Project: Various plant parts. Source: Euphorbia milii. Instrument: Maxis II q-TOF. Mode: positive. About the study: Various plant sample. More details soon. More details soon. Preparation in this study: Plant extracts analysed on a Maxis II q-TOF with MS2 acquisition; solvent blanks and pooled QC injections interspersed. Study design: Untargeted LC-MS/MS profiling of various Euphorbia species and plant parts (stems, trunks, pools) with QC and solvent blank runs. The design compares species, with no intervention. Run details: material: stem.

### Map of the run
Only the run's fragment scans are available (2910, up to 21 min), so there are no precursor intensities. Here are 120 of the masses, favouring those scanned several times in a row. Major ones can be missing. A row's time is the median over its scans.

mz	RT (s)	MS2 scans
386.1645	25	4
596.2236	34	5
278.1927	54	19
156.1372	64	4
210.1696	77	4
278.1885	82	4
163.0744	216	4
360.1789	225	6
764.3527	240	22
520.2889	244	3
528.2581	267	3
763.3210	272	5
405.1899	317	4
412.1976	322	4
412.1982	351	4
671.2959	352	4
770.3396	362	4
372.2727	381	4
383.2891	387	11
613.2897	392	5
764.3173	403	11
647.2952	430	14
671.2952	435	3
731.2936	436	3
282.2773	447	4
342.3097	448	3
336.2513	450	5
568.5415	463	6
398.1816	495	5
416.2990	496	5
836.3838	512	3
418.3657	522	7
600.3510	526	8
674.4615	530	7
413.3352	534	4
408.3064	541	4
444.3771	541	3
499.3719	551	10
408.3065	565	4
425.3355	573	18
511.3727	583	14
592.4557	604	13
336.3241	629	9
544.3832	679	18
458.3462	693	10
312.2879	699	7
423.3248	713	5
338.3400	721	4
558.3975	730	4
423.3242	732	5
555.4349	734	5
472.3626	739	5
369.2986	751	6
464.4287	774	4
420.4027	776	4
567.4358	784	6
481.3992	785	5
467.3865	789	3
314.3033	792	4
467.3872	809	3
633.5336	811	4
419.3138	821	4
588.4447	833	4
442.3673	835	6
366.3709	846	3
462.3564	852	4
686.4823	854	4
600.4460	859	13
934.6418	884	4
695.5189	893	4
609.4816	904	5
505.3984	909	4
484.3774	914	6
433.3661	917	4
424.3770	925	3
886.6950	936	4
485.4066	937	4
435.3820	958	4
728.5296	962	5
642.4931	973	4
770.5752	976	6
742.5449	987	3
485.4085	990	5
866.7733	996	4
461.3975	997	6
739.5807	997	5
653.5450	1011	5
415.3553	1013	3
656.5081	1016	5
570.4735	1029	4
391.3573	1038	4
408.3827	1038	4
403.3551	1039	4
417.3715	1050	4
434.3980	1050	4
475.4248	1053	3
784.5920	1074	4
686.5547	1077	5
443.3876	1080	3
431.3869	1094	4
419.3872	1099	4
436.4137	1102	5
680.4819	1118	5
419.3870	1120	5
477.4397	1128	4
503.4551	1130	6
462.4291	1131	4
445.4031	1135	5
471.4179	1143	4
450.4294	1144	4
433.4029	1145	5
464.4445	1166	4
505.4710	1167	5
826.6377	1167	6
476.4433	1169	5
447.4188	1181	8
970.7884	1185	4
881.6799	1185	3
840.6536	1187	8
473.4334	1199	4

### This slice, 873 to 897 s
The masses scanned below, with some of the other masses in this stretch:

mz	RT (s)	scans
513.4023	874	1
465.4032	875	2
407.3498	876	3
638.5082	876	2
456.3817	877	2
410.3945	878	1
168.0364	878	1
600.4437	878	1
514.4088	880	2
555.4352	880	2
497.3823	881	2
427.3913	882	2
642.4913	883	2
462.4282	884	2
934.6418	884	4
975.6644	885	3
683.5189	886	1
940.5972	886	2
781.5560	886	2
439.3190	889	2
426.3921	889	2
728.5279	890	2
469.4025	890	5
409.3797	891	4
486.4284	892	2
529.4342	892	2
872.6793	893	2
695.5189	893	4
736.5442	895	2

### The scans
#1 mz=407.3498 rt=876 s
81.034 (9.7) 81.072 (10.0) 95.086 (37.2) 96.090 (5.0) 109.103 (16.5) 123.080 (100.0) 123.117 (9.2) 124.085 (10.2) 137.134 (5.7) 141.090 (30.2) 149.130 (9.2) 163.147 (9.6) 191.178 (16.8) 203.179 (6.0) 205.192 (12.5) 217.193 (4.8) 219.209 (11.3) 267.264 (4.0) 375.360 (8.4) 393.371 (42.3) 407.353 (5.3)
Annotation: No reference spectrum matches. No confident formula. Small ions: 123.117 C9H15+, 109.103 C8H13+.

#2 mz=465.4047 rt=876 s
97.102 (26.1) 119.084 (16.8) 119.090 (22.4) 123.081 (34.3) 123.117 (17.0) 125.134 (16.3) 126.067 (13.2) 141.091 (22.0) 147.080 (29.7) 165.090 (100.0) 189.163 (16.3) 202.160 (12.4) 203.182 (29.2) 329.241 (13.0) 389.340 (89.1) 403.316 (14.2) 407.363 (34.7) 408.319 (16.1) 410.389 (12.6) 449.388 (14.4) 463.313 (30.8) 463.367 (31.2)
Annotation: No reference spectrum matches. Candidate ion formulas, none certain: C28H53N2O3+ 0.29. Small ions: 125.134 C9H17+, 97.102 C7H13+.

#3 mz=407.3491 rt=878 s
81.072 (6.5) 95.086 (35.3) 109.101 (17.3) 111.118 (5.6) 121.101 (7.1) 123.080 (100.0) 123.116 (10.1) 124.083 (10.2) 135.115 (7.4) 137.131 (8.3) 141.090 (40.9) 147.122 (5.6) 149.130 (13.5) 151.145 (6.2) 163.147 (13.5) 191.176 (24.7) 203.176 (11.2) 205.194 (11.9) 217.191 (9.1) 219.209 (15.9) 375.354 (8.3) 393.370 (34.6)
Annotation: Tentative composition C24H48NaO3+. Another ion of the same compound would help confirm this. Confidence 0.73.
Peaks:
  m/z 95.086 C7H11+
  m/z 109.101 C8H13+
  m/z 111.118 C8H15+
  m/z 121.101 C9H13+

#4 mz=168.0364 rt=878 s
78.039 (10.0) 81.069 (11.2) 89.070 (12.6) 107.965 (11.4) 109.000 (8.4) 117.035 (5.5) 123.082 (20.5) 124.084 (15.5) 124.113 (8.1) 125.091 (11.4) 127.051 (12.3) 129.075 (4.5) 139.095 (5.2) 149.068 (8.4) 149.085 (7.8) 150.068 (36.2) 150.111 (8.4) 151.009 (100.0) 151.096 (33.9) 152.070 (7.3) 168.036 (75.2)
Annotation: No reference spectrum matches. No confident formula. Losses from the precursor: NH3 to 151.009.

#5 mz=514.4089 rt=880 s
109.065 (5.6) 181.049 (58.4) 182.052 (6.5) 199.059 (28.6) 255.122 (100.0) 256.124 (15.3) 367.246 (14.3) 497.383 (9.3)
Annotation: Likely formula C29H52O6 ([M+NH4]+, ion C29H56NO6+). Confidence 0.73.
Peaks:
  m/z 109.065 C7H9O+
  m/z 181.049 C9H9O4+
  m/z 199.059 C9H11O5+
  m/z 255.122 C13H19O5+
  m/z 497.383 C29H53O6+ loss of NH3

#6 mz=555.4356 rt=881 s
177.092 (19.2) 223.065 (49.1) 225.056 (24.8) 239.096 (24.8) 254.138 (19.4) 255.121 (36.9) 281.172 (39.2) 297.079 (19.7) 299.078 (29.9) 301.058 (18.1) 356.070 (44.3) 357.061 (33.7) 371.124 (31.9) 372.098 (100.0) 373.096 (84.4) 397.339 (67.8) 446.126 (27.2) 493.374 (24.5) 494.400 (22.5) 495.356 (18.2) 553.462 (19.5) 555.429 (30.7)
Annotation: Tentative composition C31H59N2O6+. Another ion of the same compound would help confirm this.

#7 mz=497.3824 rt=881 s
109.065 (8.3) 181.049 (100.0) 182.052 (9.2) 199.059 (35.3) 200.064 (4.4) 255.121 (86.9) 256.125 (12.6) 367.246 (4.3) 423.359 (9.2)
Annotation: Elutes with scan 5, and together they fit one molecule, C29H52O6, as [M+NH4]+ there and [M+H]+ here. That would make the ion C29H53O6+.
Peaks:
  m/z 109.065 C7H9O+
  m/z 181.049 C9H9O4+
  m/z 199.059 C9H11O5+
  m/z 255.121 C13H19O5+
  m/z 367.246 C21H35O5+ loss of C8H18O

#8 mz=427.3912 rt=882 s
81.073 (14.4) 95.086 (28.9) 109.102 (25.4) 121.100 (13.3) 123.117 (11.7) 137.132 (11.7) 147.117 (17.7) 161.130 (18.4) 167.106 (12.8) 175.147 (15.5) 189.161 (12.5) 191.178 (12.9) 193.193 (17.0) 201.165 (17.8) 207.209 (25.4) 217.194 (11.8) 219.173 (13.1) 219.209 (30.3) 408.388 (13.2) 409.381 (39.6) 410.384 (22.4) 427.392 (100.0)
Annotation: The ion is C30H51O+. Confidence 0.99.
Peaks:
  m/z 95.086 C7H11+
  m/z 109.102 C8H13+
  m/z 121.100 C9H13+
  m/z 123.117 C9H15+
  m/z 137.132 C10H17+
  m/z 147.117 C11H15+
  m/z 175.147 C13H19+
  m/z 189.161 C14H21+
  m/z 191.178 C14H23+
  m/z 193.193 C14H25+
  m/z 201.165 C15H21+
  m/z 207.209 C15H27+
  m/z 217.194 C16H25+
  m/z 219.173 C15H23O+
  m/z 219.209 C16H27+
  m/z 409.381 C30H49+ loss of H2O
  m/z 427.392 precursor

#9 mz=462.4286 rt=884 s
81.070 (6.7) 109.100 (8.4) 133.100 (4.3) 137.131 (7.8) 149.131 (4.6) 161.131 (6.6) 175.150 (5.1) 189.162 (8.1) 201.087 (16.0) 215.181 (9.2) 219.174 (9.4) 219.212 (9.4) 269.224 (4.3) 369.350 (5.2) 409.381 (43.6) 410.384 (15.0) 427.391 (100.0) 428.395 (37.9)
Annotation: Tentative composition C30H56NO2+. Another ion of the same compound would help confirm this. Confidence 0.87.
Peaks:
  m/z 81.070 C6H9+
  m/z 109.100 C8H13+
  m/z 133.100 C10H13+
  m/z 137.131 C10H17+
  m/z 149.131 C11H17+
  m/z 161.131 C12H17+
  m/z 175.150 C13H19+
  m/z 189.162 C14H21+
  m/z 215.181 C16H23+
  m/z 219.174 C15H23O+
  m/z 219.212 C16H27+
  m/z 369.350 C27H45+
  m/z 409.381 C30H49+ loss of 2 H2O + NH3
  m/z 427.391 C30H51O+ loss of H2O + NH3

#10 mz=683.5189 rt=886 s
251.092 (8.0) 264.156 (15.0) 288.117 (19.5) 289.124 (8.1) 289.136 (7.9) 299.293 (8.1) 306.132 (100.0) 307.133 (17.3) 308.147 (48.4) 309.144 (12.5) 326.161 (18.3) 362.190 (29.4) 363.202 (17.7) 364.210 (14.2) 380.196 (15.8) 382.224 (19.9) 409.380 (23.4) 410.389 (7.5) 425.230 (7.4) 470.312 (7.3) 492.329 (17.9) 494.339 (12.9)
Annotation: Tentative composition C38H71N2O8+. Another ion of the same compound would help confirm this. Confidence 0.82.
Peaks:
  m/z 251.092 C13H15O5+
  m/z 289.124 C20H17O2+
  m/z 299.293 C19H39O2+
  m/z 306.132 C16H20NO5+
  m/z 308.147 C16H22NO5+
  m/z 326.161 C16H24NO6+
  m/z 382.224 C20H32NO6+
  m/z 409.380 C25H49N2O2+
  m/z 470.312 C25H44NO7+

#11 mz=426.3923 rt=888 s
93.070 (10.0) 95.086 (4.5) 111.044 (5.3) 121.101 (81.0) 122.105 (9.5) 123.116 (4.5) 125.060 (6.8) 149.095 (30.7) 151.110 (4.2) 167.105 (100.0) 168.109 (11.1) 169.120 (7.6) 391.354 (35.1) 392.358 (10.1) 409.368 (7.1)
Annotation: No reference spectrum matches. Candidate ion formulas, none certain: C26H52NO3+ 0.86. If C26H52NO3+: assigned product ions: 409.368 C26H49O3+, 391.354 C26H47O2+, 167.105 C10H15O2+, 151.110 C10H15O+, 149.095 C10H13O+, 125.060 C7H9O2+, 123.116 C9H15+, 121.101 C9H13+, 111.044 C6H7O2+, 95.086 C7H11+, 93.070 C7H9+. Losses from the precursor: H2O + NH3 to 391.354.

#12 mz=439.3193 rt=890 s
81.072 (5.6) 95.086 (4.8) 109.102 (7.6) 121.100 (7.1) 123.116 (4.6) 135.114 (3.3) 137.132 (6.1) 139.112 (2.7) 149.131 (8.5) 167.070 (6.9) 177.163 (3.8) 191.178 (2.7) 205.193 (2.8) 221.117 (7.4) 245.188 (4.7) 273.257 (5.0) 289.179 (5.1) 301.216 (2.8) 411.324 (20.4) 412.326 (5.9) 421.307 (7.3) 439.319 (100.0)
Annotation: The ion is C29H43O3+. Confidence 1.00.
Possible structures for C29H42O3 [M+H]+ (probability):
  CC(C)=CCCC(C)=CCCC(C)=CCCC1(C)CCc2c(C=O)c(O)c(C)c(C)c2O1 17%
  CC(C)=CCCC(C)=CCCC(C)=CCCC1(C)CCc2c(C)c(OC=O)cc(C)c2O1 3%
  CC(C)=CCCC(C)=CCCC(C)=CCCC1(C)CCc2c(C)c(O)c(C=O)c(C)c2O1 3%
  none of these 77%
Peaks:
  m/z 95.086 C7H11+
  m/z 109.102 C8H13+
  m/z 121.100 C9H13+
  m/z 123.116 C9H15+
  m/z 137.132 C10H17+
  m/z 139.112 C9H15O+
  m/z 149.131 C11H17+
  m/z 167.070 C9H11O3+
  m/z 177.163 C13H21+
  m/z 191.178 C14H23+
  m/z 205.193 C15H25+
  m/z 221.117 C13H17O3+
  m/z 245.188 C17H25O+ loss of C12H18O2
  m/z 273.257 C20H33+ loss of C9H10O3
  m/z 289.179 C18H25O3+ loss of C11H18
  m/z 301.216 C20H29O2+ loss of C9H14O
  m/z 411.324 C28H43O2+ loss of CO
  m/z 421.307 C29H41O2+ loss of H2O
  m/z 439.319 precursor

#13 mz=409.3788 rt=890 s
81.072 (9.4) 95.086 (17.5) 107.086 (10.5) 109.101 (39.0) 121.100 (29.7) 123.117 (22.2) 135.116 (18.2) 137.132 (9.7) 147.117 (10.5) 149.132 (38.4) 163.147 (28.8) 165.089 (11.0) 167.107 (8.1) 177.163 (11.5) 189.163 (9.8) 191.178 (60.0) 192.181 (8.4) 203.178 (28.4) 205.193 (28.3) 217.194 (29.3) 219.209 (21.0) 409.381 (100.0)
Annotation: Tentative composition C30H49+. This scan alone may not settle the call. Confidence 0.84.
Peaks:
  m/z 95.086 C7H11+
  m/z 107.086 C8H11+
  m/z 109.101 C8H13+
  m/z 121.100 C9H13+
  m/z 123.117 C9H15+
  m/z 135.116 C10H15+
  m/z 137.132 C10H17+
  m/z 147.117 C11H15+
  m/z 149.132 C11H17+
  m/z 163.147 C12H19+
  m/z 177.163 C13H21+
  m/z 189.163 C14H21+
  m/z 191.178 C14H23+
  m/z 203.178 C15H23+
  m/z 205.193 C15H25+
  m/z 217.194 C16H25+ loss of C14H24
  m/z 219.209 C16H27+ loss of C14H22
  m/z 409.381 precursor

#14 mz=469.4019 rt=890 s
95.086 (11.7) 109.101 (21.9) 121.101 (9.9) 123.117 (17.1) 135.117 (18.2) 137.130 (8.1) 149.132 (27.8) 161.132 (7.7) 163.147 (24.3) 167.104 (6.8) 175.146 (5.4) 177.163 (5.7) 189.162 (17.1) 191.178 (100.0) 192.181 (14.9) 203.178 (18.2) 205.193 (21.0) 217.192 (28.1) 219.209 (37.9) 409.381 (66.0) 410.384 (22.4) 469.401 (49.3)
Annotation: The ion is C32H53O2+. Confidence 0.99. Class: Prenol lipids.
Peaks:
  m/z 95.086 C7H11+
  m/z 109.101 C8H13+
  m/z 121.101 C9H13+
  m/z 123.117 C9H15+
  m/z 135.117 C10H15+
  m/z 137.130 C10H17+
  m/z 149.132 C11H17+
  m/z 161.132 C12H17+
  m/z 163.147 C12H19+
  m/z 175.146 C13H19+
  m/z 177.163 C13H21+
  m/z 189.162 C14H21+
  m/z 191.178 C14H23+
  m/z 203.178 C15H23+
  m/z 205.193 C15H25+
  m/z 219.209 C16H27+
  m/z 409.381 C30H49+ loss of C2H4O2
  m/z 469.401 precursor

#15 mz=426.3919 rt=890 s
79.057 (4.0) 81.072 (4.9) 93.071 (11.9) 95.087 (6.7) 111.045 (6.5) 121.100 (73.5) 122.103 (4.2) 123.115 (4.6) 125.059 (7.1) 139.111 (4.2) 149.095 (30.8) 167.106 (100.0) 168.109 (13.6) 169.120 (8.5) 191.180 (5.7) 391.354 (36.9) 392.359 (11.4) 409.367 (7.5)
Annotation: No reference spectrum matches. Candidate ion formulas, none certain: C26H52NO3+ 0.89. If right, neutral C26H51NO3, [M+H]+. If C26H52NO3+: fragments: 409.367 C26H49O3+, 391.354 C26H47O2+, 191.180 C14H23+, 169.120 C10H17O2+, 167.106 C10H15O2+, 149.095 C10H13O+, 139.111 C9H15O+, 125.059 C7H9O2+, 123.115 C9H15+, 121.100 C9H13+, 111.045 C6H7O2+, 93.071 C7H9+. Losses from the precursor: H2O + NH3 to 391.354.

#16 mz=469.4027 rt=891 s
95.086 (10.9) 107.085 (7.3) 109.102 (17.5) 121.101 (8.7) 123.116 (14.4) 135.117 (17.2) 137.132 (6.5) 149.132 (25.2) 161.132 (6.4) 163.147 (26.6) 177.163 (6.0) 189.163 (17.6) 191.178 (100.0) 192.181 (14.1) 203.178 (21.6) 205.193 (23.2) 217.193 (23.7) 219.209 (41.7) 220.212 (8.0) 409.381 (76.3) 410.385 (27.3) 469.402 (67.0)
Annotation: The ion is C32H53O2+. Confidence 0.99. Class: Prenol lipids.
Peaks:
  m/z 95.086 C7H11+
  m/z 107.085 C8H11+
  m/z 109.102 C8H13+
  m/z 121.101 C9H13+
  m/z 123.116 C9H15+
  m/z 135.117 C10H15+
  m/z 137.132 C10H17+
  m/z 149.132 C11H17+
  m/z 161.132 C12H17+
  m/z 163.147 C12H19+
  m/z 177.163 C13H21+
  m/z 189.163 C14H21+
  m/z 191.178 C14H23+
  m/z 203.178 C15H23+
  m/z 205.193 C15H25+
  m/z 217.193 C16H25+
  m/z 219.209 C16H27+
  m/z 409.381 C30H49+ loss of C2H4O2
  m/z 469.402 precursor

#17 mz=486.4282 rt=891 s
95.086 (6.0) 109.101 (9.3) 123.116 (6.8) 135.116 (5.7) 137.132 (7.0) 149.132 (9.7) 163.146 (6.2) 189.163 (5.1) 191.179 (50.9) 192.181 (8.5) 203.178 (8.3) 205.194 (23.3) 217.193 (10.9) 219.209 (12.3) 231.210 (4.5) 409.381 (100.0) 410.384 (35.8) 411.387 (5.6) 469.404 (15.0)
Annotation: Likely formula C32H52O2 ([M+NH4]+, ion C32H56NO2+). Confidence 0.93. Class: Prenol lipids.
Possible structures for C32H52O2 [M+NH4]+ (probability):
  lupeol acetate, C=C(C)C1CCC2(C)CCC3(C)C(CCC4C5(C)CCC(OC(C)=O)C(C)(C)C5CCC43C)C12 19%
  taraxasterol acetate, C=C1CCC2(C)CCC3(C)C(CCC4C5(C)CCC(OC(C)=O)C(C)(C)C5CCC43C)C2C1C 12%
  Germanicol acetate, CC(=O)OC1CCC2(C)C(CCC3(C)C2CCC2C4=CC(C)(C)CCC4(C)CCC23C)C1(C)C 9%
  none of these 60%
Peaks:
  m/z 95.086 C7H11+
  m/z 109.101 C8H13+
  m/z 123.116 C9H15+
  m/z 135.116 C10H15+
  m/z 137.132 C10H17+
  m/z 149.132 C11H17+
  m/z 163.146 C12H19+
  m/z 189.163 C14H21+
  m/z 191.179 C14H23+
  m/z 203.178 C15H23+
  m/z 205.194 C15H25+
  m/z 217.193 C16H25+
  m/z 219.209 C16H27+
  m/z 231.210 C17H27+
  m/z 409.381 C30H49+ loss of C2H7NO2
  m/z 469.404 C32H53O2+ loss of NH3

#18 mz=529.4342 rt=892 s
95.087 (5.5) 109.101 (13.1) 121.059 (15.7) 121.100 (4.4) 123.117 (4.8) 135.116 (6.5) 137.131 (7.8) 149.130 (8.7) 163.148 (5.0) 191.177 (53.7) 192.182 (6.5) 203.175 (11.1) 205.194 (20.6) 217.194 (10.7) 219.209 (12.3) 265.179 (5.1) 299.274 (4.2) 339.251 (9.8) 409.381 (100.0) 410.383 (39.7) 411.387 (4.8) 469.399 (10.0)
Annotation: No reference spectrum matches. Candidate ion formulas, none certain: C33H57N2O3+ 0.23. Small ions: 95.087 C7H11+.

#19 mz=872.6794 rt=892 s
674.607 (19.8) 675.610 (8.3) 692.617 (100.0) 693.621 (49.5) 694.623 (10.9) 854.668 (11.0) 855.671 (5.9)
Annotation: [M+H]+ of HexCer 43:2;O5, C49H93NO11. Confidence 0.91.
Peaks:
  m/z 674.607 C43H80NO4+ loss of C6H14O7
  m/z 692.617 C43H82NO5+ loss of C6H12O6
  m/z 854.668 C49H92NO10+ loss of H2O

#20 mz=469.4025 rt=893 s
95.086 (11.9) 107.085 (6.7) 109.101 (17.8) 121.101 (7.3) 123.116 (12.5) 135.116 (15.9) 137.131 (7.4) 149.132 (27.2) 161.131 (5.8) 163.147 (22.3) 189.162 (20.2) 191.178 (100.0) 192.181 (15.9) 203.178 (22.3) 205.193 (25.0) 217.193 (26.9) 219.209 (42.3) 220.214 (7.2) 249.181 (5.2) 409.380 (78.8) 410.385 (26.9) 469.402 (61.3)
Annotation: The ion is C32H53O2+. Confidence 0.99. Class: Prenol lipids.
Peaks:
  m/z 95.086 C7H11+
  m/z 107.085 C8H11+
  m/z 109.101 C8H13+
  m/z 121.101 C9H13+
  m/z 123.116 C9H15+
  m/z 135.116 C10H15+
  m/z 137.131 C10H17+
  m/z 149.132 C11H17+
  m/z 161.131 C12H17+
  m/z 163.147 C12H19+
  m/z 189.162 C14H21+
  m/z 191.178 C14H23+
  m/z 203.178 C15H23+
  m/z 205.193 C15H25+
  m/z 217.193 C16H25+
  m/z 219.209 C16H27+
  m/z 409.380 C30H49+ loss of C2H4O2
  m/z 469.402 precursor

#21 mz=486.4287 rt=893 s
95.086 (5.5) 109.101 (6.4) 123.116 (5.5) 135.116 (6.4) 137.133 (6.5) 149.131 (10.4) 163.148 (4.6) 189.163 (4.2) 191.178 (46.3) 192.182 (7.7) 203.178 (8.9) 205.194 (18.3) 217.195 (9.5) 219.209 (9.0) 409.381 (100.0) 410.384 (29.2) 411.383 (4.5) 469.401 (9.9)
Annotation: The ion is C32H56NO2+. Confidence 0.99. Class: Prenol lipids.
Peaks:
  m/z 95.086 C7H11+
  m/z 109.101 C8H13+
  m/z 123.116 C9H15+
  m/z 135.116 C10H15+
  m/z 137.133 C10H17+
  m/z 149.131 C11H17+
  m/z 163.148 C12H19+
  m/z 189.163 C14H21+
  m/z 191.178 C14H23+
  m/z 203.178 C15H23+
  m/z 205.194 C15H25+
  m/z 217.195 C16H25+
  m/z 219.209 C16H27+
  m/z 409.381 C30H49+ loss of C2H7NO2
  m/z 469.401 C32H53O2+ loss of NH3

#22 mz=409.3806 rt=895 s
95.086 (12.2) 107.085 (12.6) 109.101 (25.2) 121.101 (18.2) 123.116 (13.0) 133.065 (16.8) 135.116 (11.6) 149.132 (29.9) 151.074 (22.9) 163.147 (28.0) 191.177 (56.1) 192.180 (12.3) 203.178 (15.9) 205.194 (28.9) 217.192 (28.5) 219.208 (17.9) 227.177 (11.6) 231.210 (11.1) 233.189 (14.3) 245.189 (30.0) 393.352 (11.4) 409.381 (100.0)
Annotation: The ion is C30H49+. Confidence 1.00.
Peaks:
  m/z 95.086 C7H11+
  m/z 107.085 C8H11+
  m/z 109.101 C8H13+
  m/z 121.101 C9H13+
  m/z 123.116 C9H15+
  m/z 135.116 C10H15+
  m/z 149.132 C11H17+
  m/z 163.147 C12H19+
  m/z 191.177 C14H23+
  m/z 203.178 C15H23+
  m/z 205.194 C15H25+
  m/z 217.192 C16H25+ loss of C14H24
  m/z 219.208 C16H27+ loss of C14H22
  m/z 227.177 C17H23+ loss of C13H26
  m/z 231.210 C17H27+ loss of C13H22
  m/z 393.352 C29H45+ loss of CH4
  m/z 409.381 precursor

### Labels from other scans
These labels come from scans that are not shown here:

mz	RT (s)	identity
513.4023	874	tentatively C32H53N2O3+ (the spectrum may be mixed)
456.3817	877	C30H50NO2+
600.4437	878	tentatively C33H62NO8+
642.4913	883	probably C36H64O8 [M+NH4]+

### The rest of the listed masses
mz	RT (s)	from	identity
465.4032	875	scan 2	unknown
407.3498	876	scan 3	tentatively C24H48NaO3+
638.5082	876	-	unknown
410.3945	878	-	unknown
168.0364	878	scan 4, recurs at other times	unknown (perhaps background, or a peak's tail)
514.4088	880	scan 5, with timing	probably [M+NH4]+ of the molecule that gives 497.3823 (C29H52O6)
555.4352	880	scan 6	tentatively C31H59N2O6+
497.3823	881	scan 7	probably C29H52O6 [M+H]+
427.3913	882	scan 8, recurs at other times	C30H51O+ (perhaps background, or a peak's tail)
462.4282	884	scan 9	tentatively C30H56NO2+
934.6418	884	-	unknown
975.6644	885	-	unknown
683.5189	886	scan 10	tentatively C38H71N2O8+
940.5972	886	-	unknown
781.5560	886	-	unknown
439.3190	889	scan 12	C29H43O3+
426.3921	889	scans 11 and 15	unknown
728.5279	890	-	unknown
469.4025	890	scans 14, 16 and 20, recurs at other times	C32H53O2+ (perhaps background, or a peak's tail)
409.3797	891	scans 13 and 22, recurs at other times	tentatively C30H49+ (perhaps background, or a peak's tail)
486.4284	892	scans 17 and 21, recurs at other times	probably C32H52O2 [M+NH4]+ (perhaps background, or a peak's tail)
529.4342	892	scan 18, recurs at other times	unknown (perhaps background, or a peak's tail)
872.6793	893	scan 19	HexCer 43:2;O5, C49H93NO11 [M+H]+
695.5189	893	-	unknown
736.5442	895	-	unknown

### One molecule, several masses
- At 881 s, 2 masses probably come from one molecule, C29H52O6: 497.3823 [M+H]+ and 514.4088 [M+NH4]+.